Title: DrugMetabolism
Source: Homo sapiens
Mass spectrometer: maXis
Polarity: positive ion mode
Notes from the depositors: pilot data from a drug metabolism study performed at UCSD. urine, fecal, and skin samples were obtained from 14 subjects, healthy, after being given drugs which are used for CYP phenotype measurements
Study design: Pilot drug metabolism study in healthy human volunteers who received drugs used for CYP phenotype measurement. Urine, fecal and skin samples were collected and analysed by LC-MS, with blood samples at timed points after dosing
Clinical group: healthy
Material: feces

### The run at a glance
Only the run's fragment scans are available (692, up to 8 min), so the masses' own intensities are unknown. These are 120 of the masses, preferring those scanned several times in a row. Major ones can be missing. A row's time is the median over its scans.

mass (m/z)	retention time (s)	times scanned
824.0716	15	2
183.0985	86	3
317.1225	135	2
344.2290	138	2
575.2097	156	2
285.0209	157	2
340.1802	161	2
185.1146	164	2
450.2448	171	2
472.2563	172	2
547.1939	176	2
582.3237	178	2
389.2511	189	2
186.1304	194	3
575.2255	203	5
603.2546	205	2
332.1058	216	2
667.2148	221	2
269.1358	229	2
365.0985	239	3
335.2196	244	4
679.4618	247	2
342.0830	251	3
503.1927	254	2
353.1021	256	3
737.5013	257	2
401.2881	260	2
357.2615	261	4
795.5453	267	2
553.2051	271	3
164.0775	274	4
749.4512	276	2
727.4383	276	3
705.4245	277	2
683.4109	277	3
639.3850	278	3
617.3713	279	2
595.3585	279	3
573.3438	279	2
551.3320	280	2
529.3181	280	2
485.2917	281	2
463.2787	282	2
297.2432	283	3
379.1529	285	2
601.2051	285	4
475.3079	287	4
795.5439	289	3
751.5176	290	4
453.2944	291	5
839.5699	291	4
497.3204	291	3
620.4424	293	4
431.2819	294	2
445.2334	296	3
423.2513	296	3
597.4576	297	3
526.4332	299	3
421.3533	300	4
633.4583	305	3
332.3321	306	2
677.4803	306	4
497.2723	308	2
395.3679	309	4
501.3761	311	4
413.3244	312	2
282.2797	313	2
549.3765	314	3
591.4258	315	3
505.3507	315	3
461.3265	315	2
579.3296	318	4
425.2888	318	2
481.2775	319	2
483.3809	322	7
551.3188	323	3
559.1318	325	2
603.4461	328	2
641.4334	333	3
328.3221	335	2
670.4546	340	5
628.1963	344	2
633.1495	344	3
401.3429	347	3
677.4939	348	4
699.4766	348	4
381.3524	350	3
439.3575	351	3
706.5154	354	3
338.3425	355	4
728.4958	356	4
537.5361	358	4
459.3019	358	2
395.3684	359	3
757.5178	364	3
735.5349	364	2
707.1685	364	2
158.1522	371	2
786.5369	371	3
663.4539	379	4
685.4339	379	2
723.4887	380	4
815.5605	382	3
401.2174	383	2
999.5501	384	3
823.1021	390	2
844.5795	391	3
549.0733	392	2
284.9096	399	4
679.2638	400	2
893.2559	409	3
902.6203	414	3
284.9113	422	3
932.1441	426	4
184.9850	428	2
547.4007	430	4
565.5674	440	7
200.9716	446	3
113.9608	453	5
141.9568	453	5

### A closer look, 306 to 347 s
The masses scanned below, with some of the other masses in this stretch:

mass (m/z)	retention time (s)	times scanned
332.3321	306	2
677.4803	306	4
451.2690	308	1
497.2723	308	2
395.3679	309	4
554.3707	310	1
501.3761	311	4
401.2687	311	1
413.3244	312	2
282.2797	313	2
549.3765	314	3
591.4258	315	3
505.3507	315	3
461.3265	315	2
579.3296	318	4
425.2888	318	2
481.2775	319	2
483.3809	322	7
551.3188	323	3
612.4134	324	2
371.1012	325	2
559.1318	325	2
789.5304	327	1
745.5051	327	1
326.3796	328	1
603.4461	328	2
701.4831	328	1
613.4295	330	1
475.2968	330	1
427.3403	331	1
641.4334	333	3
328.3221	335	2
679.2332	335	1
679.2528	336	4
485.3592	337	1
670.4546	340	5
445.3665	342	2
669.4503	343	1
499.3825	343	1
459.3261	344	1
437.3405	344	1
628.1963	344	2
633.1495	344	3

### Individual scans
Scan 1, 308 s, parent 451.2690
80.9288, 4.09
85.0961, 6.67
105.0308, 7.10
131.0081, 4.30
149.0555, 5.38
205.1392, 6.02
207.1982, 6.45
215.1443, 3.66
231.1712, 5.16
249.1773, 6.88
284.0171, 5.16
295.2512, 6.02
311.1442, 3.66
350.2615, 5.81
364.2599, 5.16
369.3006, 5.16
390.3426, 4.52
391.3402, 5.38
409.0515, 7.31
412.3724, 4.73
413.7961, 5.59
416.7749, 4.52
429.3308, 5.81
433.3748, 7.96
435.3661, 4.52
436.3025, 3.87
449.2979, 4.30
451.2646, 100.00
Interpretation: Ion formula probably C23H40NaO7+. Another ion of the same compound would help confirm this.

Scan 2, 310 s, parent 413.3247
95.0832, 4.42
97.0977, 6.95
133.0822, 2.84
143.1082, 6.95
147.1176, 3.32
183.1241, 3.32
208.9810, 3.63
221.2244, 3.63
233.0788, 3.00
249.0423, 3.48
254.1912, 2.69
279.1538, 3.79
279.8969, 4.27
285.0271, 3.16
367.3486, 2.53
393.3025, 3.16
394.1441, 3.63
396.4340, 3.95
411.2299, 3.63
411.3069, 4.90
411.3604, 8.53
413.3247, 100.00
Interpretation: Ion formula probably C22H46NaO5+. Another ion of the same compound would help confirm this.

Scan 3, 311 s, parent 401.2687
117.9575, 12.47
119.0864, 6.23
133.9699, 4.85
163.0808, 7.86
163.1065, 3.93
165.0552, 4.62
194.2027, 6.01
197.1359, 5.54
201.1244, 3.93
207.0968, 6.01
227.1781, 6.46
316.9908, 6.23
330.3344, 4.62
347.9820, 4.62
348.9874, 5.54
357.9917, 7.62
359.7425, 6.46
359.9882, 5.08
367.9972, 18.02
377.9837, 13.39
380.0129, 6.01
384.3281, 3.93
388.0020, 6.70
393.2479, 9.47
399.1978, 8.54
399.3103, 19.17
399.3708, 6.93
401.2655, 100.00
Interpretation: Ion formula C23H38NaO4+; adduct and structure open. Another ion of the same compound would help confirm this.

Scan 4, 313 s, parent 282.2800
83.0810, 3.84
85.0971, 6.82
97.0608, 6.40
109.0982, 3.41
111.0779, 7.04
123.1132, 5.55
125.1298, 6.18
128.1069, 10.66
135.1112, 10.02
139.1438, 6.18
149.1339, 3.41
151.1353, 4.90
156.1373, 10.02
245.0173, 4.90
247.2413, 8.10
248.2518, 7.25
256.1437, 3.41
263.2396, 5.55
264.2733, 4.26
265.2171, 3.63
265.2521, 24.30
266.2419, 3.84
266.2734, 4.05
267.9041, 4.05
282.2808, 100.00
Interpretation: Likely formula C18H35NO ([M+H]+, ion C18H36NO+).

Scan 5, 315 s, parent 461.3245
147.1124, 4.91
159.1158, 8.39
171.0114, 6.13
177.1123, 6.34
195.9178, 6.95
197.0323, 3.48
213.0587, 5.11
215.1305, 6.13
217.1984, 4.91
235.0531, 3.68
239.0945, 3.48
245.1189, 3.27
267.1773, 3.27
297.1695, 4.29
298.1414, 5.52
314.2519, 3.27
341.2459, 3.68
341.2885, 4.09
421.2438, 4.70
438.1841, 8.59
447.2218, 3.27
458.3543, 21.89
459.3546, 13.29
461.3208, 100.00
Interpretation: Ion formula probably C28H45O5+. A better scan would help confirm this.

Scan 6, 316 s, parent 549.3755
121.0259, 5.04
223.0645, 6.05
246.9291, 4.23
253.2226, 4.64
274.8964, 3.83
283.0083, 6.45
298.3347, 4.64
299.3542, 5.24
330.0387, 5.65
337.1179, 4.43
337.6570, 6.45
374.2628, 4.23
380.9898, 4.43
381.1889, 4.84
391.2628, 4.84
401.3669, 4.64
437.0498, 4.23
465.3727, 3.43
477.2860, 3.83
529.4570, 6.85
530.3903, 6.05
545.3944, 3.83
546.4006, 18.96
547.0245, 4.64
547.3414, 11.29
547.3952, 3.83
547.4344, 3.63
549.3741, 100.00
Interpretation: Ion formula probably C32H53O7+. A better scan would help confirm this.

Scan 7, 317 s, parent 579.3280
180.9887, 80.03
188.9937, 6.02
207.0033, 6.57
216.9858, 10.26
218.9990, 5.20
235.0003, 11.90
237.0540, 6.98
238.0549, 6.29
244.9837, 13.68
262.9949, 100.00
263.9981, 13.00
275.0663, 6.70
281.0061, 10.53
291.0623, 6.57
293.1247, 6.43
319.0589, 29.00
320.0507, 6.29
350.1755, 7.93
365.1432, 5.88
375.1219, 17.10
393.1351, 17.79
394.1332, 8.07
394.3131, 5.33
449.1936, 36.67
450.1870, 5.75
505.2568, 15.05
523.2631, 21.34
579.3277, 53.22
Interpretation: Likely formula C28H51O10P ([M+H]+, ion C28H52O10P+). Another ion of the same compound would help confirm this. (p = 0.77)

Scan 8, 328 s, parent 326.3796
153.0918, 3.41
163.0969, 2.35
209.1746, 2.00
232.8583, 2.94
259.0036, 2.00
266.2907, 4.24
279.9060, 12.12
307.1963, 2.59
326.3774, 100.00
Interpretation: Ion formula probably C22H48N+. A better scan would help confirm this.

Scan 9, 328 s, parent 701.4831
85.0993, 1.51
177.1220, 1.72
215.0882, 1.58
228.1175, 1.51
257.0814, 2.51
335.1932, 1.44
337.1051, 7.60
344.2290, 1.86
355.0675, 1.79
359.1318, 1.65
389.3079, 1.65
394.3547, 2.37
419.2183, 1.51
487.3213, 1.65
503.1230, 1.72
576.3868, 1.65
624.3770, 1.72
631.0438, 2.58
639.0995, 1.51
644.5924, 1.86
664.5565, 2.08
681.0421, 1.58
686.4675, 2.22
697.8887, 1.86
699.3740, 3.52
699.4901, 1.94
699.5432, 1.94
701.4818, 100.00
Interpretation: Ion formula probably C36H70NaO11+. A better scan would help confirm this.

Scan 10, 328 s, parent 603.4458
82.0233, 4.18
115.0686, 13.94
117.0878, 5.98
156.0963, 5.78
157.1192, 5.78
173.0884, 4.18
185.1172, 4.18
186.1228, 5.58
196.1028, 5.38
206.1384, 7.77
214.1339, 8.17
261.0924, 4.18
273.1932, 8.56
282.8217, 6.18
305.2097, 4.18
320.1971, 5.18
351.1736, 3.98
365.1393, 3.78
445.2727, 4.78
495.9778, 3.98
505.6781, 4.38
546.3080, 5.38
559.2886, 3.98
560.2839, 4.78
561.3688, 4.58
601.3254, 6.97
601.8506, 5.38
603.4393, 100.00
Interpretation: Ion formula C31H64NaO9+; adduct and structure open. Another ion of the same compound would help confirm this.

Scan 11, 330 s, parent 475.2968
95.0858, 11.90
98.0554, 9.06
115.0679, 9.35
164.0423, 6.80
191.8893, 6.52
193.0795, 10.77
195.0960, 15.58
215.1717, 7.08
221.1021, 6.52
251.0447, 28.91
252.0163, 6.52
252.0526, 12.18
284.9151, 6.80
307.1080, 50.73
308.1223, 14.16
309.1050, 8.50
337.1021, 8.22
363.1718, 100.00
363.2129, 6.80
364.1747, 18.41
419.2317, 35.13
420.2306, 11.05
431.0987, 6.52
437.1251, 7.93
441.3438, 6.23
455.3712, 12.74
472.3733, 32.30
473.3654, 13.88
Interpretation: Ion formula probably C28H44O4P+. (p = 0.62).
Ranked candidates for C28H43O4P [M+H]+:
CC(C)(C)CC(C)(C)c1ccc(OP(=O)(O)Oc2ccc(C(C)(C)CC(C)(C)C)cc2)cc1 (32%)
bis(2,4-ditert-butylphenyl) hydrogen phosphate, CC(C)(C)c1ccc(OP(=O)(O)Oc2ccc(C(C)(C)C)cc2C(C)(C)C)c(C(C)(C)C)c1 (4%)
other (64%)

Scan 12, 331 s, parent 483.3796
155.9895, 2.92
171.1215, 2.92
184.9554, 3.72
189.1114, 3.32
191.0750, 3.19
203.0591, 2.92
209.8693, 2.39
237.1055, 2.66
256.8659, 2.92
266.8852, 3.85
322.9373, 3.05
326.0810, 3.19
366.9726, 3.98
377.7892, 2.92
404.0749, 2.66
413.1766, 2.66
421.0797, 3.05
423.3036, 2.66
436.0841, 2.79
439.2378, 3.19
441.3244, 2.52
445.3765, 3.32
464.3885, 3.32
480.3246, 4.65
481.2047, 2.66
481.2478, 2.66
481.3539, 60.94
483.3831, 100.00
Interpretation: Ion formula probably C30H52NaO3+. A better scan would help confirm this.

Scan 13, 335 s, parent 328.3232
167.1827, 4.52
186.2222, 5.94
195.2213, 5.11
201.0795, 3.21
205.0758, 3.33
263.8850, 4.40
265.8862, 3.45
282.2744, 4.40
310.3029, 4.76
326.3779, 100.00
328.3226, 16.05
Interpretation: Ion formula probably C20H42NO2+. A better scan would help confirm this. Much of the strong signal is not assigned to this ion.

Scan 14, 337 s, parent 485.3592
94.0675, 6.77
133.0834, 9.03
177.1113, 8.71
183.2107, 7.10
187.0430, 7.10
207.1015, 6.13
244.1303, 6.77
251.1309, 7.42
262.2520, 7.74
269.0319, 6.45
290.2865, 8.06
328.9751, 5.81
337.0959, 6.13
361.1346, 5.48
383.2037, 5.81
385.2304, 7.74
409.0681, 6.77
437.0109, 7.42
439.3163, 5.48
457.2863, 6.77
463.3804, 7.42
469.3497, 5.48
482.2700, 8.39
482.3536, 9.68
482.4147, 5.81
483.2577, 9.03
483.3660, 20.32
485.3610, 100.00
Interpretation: Ion formula probably C29H50NaO4+. Another ion of the same compound would help confirm this.

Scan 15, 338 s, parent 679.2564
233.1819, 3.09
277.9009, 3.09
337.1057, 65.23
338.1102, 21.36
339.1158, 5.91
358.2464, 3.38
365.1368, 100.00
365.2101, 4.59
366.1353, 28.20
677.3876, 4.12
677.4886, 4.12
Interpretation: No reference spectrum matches. Formula candidates: C33H43O15+, score 0.33.

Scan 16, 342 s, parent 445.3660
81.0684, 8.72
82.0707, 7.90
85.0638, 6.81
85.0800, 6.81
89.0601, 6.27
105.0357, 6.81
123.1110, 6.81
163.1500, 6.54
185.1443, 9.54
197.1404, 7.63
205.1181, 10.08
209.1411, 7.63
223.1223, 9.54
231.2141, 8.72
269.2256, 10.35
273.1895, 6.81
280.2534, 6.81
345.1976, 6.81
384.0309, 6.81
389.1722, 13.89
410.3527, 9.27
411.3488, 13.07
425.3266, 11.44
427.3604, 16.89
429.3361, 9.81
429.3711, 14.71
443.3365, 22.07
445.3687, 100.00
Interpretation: Ion formula C29H49O3+; adduct and structure open. A better scan would help confirm this.

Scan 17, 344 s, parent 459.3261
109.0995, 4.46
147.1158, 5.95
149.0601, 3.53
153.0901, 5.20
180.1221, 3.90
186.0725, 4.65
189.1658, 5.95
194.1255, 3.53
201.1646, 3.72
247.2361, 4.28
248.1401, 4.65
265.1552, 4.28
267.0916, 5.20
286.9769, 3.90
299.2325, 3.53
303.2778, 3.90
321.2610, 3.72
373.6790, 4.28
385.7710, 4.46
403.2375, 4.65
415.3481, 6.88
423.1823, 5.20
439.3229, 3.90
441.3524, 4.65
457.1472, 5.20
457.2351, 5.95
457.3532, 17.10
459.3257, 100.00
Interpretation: Ion formula probably C30H44NaO2+. Another ion of the same compound would help confirm this.

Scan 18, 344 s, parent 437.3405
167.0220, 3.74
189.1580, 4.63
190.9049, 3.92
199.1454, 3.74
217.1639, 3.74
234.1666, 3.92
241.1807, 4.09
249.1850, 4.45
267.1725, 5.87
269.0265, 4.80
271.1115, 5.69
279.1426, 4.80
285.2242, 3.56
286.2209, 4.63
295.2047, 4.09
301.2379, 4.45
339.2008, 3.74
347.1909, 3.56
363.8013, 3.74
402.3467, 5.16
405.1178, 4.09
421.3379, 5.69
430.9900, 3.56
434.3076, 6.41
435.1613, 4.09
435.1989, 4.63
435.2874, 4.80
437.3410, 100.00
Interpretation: Ion formula probably C30H45O2+. A better scan would help confirm this.

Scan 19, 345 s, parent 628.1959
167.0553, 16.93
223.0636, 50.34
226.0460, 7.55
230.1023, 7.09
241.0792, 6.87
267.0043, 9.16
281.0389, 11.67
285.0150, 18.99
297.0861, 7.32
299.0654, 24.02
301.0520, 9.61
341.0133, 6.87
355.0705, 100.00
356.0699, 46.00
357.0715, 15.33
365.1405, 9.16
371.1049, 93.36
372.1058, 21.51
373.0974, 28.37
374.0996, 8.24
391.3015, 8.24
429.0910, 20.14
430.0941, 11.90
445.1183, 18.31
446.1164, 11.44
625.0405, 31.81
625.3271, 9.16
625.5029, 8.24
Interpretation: Reads as siloxane background ion. (p = 0.95)

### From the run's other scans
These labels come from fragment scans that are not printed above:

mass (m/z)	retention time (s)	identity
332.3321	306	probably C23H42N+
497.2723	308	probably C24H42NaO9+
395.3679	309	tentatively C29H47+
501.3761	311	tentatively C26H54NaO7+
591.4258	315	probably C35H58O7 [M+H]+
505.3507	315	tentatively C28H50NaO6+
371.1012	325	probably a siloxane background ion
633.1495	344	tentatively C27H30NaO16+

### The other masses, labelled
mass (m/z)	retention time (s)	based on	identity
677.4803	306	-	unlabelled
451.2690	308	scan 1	tentatively C23H40NaO7+
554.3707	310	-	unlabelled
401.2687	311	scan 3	probably C23H38NaO4+
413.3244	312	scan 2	tentatively C22H46NaO5+
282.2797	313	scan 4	probably C18H35NO [M+H]+
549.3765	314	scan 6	tentatively C32H53O7+
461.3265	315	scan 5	tentatively C28H45O5+
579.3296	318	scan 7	probably C28H51O10P [M+H]+
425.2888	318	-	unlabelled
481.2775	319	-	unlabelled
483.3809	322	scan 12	tentatively C30H52NaO3+
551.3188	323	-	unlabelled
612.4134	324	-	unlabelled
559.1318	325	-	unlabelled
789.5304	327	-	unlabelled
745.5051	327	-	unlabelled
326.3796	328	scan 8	tentatively C22H48N+
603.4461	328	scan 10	probably C31H64NaO9+
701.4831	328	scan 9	tentatively C36H70NaO11+
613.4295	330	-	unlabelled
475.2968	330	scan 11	tentatively C28H44O4P+
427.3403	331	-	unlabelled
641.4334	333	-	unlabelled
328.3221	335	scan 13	tentatively C20H42NO2+ (the spectrum may be mixed)
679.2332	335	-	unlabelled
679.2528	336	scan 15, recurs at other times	unlabelled (perhaps background, or a peak's tail)
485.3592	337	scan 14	tentatively C29H50NaO4+
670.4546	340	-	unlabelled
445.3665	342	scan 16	probably C29H49O3+
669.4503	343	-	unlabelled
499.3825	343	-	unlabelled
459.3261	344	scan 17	tentatively C30H44NaO2+
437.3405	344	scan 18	tentatively C30H45O2+
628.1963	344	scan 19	probably a siloxane background ion